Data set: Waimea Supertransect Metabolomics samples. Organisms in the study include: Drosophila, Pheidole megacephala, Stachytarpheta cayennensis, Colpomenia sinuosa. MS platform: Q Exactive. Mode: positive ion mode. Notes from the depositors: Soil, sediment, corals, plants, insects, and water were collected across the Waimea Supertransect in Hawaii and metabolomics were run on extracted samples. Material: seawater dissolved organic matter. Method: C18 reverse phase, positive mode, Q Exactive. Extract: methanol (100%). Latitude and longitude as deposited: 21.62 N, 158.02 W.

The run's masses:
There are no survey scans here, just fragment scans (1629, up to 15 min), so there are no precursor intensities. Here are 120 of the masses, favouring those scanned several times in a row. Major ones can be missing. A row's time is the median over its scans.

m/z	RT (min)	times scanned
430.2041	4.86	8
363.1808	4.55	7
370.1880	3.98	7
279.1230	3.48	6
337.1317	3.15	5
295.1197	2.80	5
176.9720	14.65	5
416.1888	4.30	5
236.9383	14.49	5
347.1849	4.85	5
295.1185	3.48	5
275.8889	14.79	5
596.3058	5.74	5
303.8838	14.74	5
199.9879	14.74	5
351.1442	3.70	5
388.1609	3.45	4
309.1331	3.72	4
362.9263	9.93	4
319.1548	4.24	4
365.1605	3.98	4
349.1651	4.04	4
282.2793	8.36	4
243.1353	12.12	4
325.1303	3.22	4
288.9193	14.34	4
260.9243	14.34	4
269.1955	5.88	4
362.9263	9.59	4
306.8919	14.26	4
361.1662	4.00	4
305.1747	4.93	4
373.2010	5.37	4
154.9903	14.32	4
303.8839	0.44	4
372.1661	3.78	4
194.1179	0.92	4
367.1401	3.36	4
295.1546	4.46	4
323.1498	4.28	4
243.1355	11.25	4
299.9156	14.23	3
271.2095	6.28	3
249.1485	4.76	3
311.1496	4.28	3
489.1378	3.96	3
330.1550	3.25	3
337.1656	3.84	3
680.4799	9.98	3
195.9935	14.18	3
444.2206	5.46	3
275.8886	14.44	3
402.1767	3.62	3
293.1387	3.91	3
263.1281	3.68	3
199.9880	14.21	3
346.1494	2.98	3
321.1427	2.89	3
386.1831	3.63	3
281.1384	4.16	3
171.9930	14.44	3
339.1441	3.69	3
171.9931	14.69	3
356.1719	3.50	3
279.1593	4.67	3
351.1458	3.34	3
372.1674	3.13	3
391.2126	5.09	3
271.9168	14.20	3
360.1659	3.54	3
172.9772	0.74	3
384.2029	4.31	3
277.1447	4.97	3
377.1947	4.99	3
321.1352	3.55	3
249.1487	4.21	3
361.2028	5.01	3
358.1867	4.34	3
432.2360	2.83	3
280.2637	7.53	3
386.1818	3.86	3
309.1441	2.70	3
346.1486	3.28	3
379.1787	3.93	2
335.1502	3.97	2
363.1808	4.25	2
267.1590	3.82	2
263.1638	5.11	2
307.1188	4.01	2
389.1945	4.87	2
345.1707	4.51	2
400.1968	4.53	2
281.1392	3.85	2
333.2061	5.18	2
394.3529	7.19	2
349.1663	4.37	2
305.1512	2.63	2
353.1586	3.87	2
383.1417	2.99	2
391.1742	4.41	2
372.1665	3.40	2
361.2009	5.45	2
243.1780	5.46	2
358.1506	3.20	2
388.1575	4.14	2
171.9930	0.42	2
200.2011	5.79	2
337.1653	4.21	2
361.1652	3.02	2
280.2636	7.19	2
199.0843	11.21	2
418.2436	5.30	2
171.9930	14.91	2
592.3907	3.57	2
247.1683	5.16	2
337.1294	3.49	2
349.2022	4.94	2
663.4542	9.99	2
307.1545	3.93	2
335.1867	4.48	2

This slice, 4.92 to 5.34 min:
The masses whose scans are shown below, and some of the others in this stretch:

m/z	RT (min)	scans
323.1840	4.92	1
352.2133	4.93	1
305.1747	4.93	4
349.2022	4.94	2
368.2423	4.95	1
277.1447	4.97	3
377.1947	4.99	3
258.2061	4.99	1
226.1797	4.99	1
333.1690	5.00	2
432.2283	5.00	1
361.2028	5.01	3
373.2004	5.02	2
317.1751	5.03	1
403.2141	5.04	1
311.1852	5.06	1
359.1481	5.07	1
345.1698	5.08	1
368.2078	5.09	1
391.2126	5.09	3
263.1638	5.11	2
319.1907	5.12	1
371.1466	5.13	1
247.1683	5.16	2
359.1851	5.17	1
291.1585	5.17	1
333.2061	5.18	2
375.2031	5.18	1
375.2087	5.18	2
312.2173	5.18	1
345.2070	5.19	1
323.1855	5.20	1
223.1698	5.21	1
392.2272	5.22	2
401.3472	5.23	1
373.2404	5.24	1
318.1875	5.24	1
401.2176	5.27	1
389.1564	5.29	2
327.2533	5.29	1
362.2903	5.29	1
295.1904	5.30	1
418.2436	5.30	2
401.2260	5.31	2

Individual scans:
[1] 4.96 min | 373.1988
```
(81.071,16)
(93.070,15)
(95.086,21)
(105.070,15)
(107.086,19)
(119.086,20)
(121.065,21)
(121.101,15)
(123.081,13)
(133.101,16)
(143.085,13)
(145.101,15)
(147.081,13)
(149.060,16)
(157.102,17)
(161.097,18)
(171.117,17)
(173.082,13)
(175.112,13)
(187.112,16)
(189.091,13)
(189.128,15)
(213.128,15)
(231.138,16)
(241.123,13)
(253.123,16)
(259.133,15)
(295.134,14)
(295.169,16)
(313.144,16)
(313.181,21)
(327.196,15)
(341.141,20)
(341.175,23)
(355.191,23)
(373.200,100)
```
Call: Mass differences fit H2O to 355.191, CH4O to 341.175, CH2O2 to 327.196. Fragments: 355.191 C20H28NaO4+, 341.175 C19H26NaO4+, 313.181 C20H25O3+. C20H30NaO5+; most likely C20H30O5 as [M+Na]+. No structure assigned.
Possible structures for C20H30O5 [M+Na]+ (probability):
  Andrographolide, C=C1CCC2C(C)(CO)C(O)CCC2(C)C1CC=C1C(=O)OCC1O, p=12%
  Plicatilisin D, CC(C)C1C(O)C(=O)C2(O)C3OCC4=C3C(C)(CCC4O)CCC12C, p=4%
  none of these, p=84%

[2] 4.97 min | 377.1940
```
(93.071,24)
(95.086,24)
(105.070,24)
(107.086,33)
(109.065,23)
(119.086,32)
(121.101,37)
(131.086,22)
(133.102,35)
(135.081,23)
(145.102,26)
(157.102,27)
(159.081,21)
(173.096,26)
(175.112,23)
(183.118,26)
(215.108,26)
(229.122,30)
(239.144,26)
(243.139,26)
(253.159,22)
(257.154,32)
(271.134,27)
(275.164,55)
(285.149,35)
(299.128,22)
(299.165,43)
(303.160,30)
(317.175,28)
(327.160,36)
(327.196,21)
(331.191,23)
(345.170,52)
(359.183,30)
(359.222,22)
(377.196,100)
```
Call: Mass differences fit CH4O to 345.170, C2H4O2 to 317.175. Assigned product ions: 345.170 C20H25O5+, 327.160 C20H23O4+, 299.165 C19H23O3+, 275.164 C17H23O3+, 133.102 C10H13+, 121.101 C9H13+. C21H29O6+; most likely C21H28O6 as [M+H]+. No structure assigned. Likely class: Prenol lipids.

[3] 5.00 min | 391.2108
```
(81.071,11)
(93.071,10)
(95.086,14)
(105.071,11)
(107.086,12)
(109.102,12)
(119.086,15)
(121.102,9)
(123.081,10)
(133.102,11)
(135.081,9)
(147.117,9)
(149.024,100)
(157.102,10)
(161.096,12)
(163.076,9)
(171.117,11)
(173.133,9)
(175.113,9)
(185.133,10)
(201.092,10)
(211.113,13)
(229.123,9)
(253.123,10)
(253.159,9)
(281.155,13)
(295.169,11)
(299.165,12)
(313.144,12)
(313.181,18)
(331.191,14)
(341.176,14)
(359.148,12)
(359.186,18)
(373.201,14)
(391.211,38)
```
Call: Mass differences fit H2O to 373.201, CH4O to 359.186, C2H4O2 to 331.191. Fragments: 359.186 C21H27O5+, 313.181 C20H25O3+, 149.024 C8H5O3+. C22H31O6+; most likely C22H30O6 as [M+H]+. No structure assigned.

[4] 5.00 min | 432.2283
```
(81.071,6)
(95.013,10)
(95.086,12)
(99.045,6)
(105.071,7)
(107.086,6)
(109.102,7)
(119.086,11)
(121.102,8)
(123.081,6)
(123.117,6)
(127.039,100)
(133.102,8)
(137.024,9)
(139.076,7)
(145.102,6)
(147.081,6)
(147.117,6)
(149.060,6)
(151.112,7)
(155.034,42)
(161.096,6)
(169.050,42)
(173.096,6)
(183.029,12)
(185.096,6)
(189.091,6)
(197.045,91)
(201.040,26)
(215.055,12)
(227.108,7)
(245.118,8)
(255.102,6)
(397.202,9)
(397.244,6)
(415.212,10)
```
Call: By mass alone: 133.102 C10H13+, 121.102 C9H13+, 119.086 C9H11+, 95.086 C7H11+, 95.013 C5H3O2+.

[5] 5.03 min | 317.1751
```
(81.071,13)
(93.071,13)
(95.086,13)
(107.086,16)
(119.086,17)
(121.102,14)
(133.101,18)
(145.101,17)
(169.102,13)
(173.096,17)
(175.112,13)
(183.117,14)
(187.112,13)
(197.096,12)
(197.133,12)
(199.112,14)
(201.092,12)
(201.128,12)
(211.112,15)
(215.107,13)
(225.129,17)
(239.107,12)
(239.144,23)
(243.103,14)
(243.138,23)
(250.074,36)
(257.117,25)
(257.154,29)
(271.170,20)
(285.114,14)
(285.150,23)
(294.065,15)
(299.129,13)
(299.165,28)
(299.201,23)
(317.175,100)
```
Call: Mass differences fit H2O to 299.165, CH4O to 285.150, CH2O2 to 271.170, C2H4O2 to 257.154. Fragment formulas: 299.165 C19H23O3+, 257.154 C17H21O2+, 257.117 C16H17O3+, 243.138 C16H19O2+. Composition C19H25O4+; not identified further.

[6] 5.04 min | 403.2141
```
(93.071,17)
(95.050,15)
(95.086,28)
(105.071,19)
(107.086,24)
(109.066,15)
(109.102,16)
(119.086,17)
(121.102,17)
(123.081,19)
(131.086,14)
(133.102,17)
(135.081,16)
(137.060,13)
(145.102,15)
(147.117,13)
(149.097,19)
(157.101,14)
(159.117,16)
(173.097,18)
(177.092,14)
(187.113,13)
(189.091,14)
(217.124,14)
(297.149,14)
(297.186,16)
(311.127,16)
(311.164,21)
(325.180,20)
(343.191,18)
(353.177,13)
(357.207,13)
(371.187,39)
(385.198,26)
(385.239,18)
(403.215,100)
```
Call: Composition C23H31O6+; not identified further. A better scan would help confirm this.

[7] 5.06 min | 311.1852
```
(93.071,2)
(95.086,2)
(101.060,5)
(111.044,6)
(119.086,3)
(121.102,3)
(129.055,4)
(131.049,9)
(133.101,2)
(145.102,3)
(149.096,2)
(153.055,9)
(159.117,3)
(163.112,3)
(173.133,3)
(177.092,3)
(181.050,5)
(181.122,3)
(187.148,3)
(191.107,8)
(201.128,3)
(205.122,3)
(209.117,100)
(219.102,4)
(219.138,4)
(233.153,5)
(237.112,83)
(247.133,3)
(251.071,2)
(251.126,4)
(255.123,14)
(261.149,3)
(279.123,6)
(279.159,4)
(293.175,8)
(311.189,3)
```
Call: Fragments: 255.123 C13H19O5+, 237.112 C13H17O4+, 209.117 C12H17O3+. Tentative composition C17H27O5+.

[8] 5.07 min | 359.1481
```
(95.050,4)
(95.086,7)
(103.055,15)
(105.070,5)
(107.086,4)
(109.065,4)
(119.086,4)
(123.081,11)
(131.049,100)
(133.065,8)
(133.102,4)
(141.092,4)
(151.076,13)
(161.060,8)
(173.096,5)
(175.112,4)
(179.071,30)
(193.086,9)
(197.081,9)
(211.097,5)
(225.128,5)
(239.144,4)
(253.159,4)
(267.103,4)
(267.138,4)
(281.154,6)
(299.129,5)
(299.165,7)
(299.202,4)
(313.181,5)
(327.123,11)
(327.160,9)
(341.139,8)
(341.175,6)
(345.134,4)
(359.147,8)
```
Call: Mass differences fit CH4O to 327.123. Assigned ions: 179.071 C10H11O3+, 131.049 C9H7O+, 103.055 C8H7+. C20H23O6+; most likely C20H22O6 as [M+H]+. No structure assigned.

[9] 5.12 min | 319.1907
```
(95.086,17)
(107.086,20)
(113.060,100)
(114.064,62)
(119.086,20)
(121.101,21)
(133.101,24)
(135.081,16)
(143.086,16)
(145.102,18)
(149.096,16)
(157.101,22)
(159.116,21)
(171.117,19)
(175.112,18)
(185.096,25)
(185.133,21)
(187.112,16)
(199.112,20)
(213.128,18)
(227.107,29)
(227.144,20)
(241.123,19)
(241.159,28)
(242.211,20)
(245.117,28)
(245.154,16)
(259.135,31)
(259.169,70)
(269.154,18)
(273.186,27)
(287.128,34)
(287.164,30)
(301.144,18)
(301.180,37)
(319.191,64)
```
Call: Fragment formulas: 301.180 C19H25O3+, 259.169 C17H23O2+, 259.135 C16H19O3+, 113.060 C6H9O2+. Composition C19H27O4+; not identified further.

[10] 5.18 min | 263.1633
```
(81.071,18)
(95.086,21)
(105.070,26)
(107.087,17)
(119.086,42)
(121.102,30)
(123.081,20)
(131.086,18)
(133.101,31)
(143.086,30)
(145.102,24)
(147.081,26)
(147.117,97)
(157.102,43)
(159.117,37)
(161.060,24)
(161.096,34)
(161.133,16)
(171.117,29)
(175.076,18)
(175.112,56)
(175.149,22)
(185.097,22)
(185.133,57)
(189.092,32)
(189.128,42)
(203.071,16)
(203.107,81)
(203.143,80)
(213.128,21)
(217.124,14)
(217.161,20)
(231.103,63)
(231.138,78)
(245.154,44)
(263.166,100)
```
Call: Assigned ions: 203.143 C14H19O+, 203.107 C13H15O2+, 147.117 C11H15+. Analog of Damsin (C=C1C(=O)OC2C1CCC(C)C1CCC(=O)C12C); mass difference +14.0157, +CH2. So [M+H]+ of C16H22O3. The formula is firmer than the structure.

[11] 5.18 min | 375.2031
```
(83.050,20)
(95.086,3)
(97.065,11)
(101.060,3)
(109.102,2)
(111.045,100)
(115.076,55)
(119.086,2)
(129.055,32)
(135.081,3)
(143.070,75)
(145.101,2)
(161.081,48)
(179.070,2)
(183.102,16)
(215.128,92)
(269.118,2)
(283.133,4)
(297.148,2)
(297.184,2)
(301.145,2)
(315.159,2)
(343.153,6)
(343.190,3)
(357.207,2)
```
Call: C18H31O8+; most likely C18H30O8 as [M+H]+. No structure assigned.
Possible structures for C18H30O8 [M+H]+ (probability):
  COC(=O)CCCCC(=O)OCCCCOC(=O)CCCCC(=O)OC, p=16%
  none of these, p=84%

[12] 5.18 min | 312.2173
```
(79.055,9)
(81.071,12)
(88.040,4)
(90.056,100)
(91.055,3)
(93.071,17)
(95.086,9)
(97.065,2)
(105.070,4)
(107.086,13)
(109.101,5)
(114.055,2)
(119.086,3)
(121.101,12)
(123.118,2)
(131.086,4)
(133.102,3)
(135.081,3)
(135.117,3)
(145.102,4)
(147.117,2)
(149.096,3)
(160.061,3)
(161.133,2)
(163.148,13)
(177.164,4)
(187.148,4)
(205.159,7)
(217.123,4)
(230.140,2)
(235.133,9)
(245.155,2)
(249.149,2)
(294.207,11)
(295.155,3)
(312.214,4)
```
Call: Fragments: 163.148 C12H19+, 107.086 C8H11+, 93.071 C7H9+, 90.056 C3H8NO2+. Composition C17H30NO4+; not identified further. Likely class: Carboxylic acids and derivatives.

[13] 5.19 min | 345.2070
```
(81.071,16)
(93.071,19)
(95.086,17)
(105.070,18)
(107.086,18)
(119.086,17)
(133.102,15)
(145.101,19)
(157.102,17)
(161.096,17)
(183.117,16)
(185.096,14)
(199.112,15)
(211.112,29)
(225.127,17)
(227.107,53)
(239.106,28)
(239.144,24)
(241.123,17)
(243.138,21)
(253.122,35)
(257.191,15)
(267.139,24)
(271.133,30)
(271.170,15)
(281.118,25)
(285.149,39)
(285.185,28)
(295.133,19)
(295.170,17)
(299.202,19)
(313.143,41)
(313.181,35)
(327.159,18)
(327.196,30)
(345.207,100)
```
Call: Assigned ions: 313.181 C20H25O3+, 285.149 C18H21O3+, 227.107 C15H15O2+. Composition C21H29O4+; not identified further.

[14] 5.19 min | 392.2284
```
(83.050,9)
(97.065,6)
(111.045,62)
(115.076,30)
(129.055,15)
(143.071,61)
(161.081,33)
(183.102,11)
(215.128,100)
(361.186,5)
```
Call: Fragments: 215.128 C11H19O4+, 161.081 C7H13O4+, 143.071 C7H11O3+, 111.045 C6H7O2+. C18H34NO8+; most likely C18H30O8 as [M+NH4]+. No structure assigned.
Possible structures for C18H30O8 [M+NH4]+ (probability):
  COC(=O)CCCCC(=O)OCCCCOC(=O)CCCCC(=O)OC, p=31%
  none of these, p=69%

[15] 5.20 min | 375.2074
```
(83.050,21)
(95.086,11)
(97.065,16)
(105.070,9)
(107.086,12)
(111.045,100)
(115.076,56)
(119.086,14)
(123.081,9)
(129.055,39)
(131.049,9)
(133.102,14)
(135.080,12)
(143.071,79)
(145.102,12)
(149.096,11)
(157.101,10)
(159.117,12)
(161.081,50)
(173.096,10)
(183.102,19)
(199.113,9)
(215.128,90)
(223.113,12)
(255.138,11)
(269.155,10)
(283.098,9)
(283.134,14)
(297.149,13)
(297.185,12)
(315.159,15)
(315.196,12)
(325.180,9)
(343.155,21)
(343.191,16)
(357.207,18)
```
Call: By mass alone: 159.117 C12H15+, 145.102 C11H13+, 133.102 C10H13+, 119.086 C9H11+, 83.050 C5H7O+.

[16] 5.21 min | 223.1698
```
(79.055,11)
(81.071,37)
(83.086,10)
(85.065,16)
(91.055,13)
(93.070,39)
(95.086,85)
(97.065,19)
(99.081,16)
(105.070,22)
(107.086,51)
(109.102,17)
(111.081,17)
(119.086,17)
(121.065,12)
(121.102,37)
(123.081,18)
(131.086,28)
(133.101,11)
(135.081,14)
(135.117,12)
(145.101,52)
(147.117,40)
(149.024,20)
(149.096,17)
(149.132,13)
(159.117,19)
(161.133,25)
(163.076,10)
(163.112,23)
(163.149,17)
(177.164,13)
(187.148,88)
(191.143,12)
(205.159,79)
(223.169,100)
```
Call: Assigned ions: 187.148 C14H19+, 95.086 C7H11+. C14H23O2+; most likely C14H22O2 as [M+H]+. No structure assigned.

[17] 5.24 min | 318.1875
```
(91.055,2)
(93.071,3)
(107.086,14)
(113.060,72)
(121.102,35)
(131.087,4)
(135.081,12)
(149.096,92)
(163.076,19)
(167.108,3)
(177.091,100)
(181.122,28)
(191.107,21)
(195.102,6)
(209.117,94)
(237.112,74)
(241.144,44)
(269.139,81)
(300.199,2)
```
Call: By mass alone: 121.102 C9H13+, 107.086 C8H11+.

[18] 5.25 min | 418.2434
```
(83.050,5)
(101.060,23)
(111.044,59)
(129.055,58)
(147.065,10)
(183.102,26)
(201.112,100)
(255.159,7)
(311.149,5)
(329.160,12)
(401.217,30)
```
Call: Losses: H3N (ammonia) to 401.217. C20H32O8, [M+NH4]+: (AA-BD)2 cylic or an isomer (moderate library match). C1(=O)CCCCC(=O)OCCCCOC(=O)CCCCC(=O)OCCCCO1

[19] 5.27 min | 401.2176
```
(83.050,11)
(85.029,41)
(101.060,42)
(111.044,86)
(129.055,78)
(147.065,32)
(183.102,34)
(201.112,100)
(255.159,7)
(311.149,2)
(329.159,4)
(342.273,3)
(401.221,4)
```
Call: Elutes with scan 18, and together they fit one molecule, C20H32O8, as [M+NH4]+ there and [M+H]+ here. So this ion is probably C20H33O8+.

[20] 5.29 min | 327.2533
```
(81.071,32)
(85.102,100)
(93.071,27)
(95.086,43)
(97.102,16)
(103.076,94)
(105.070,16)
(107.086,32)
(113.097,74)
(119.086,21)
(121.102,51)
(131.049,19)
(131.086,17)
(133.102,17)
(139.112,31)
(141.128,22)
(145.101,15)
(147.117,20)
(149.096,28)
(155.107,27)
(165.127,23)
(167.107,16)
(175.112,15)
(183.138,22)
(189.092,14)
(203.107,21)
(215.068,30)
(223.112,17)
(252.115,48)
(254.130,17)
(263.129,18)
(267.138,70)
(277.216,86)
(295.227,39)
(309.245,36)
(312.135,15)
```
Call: Fragments: 277.216 C18H29O2+, 113.097 C7H13O+, 103.076 C5H11O2+, 85.102 C6H13+. C19H35O4+; most likely C19H34O4 as [M+H]+. No structure assigned. Likely class: Fatty Acyls.

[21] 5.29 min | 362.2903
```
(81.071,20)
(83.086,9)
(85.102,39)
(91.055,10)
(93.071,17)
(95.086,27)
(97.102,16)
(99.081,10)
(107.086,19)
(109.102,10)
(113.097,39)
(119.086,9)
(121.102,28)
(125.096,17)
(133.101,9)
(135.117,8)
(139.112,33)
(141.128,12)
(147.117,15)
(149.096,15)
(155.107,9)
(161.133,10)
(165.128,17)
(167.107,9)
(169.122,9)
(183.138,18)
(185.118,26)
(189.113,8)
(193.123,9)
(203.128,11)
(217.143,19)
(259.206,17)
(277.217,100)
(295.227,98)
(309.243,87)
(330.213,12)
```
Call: Fragments: 309.243 C19H33O3+, 295.227 C18H31O3+, 277.217 C18H29O2+. A weak lead: FA 18:1;O3 methyl ester, C19H36O5, [M+NH4]+.

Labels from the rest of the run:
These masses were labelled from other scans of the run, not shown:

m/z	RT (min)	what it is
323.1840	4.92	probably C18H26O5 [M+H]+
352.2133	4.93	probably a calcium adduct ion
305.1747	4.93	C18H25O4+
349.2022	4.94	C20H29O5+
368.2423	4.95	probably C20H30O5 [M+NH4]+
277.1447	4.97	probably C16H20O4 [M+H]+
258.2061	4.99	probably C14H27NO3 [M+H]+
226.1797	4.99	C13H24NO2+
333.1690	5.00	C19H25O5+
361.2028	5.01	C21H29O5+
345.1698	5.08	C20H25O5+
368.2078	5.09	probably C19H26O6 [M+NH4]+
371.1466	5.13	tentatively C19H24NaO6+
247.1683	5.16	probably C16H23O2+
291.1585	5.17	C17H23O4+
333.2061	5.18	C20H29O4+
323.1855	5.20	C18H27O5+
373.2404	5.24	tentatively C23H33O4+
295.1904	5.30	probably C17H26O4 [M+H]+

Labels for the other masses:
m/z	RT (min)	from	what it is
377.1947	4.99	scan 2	probably C21H28O6 [M+H]+
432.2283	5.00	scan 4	not assigned
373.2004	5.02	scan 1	probably C20H30O5 [M+Na]+
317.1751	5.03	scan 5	C19H25O4+
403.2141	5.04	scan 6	probably C23H31O6+
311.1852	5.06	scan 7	tentatively C17H27O5+
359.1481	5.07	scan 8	probably C20H22O6 [M+H]+
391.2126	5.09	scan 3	probably C22H30O6 [M+H]+
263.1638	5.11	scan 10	probably C16H22O3 [M+H]+
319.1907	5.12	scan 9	C19H27O4+
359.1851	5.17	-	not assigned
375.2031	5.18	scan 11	probably C18H30O8 [M+H]+
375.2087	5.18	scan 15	not assigned
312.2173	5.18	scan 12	C17H30NO4+
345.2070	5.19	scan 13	C21H29O4+
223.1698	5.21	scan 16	probably C14H22O2 [M+H]+
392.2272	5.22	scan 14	probably C18H30O8 [M+NH4]+
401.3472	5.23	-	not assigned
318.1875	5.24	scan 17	not assigned
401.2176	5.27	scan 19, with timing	probably [M+H]+ of the molecule that gives 418.2436 (tentatively (AA-BD)2 cylic or an isomer), usually a lab contaminant
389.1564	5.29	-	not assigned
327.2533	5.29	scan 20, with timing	probably [M+H-H2O]+ of the molecule that gives 362.2903 (tentatively FA 18:1;O3 methyl ester)
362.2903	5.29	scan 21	tentatively FA 18:1;O3 methyl ester, C19H36O5 [M+NH4]+
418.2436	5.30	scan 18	tentatively (AA-BD)2 cylic or an isomer, C20H32O8 [M+NH4]+, usually a lab contaminant
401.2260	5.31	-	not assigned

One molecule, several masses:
- At 5.29 min, 2 masses probably come from one molecule, tentatively FA 18:1;O3 methyl ester (C19H36O5): 362.2903 [M+NH4]+ and 327.2533 [M+H-H2O]+.
- At 5.30 min, 2 masses probably come from one molecule, tentatively (AA-BD)2 cylic or an isomer (C20H32O8), usually a lab contaminant: 418.2436 [M+NH4]+ and 401.2176 [M+H]+.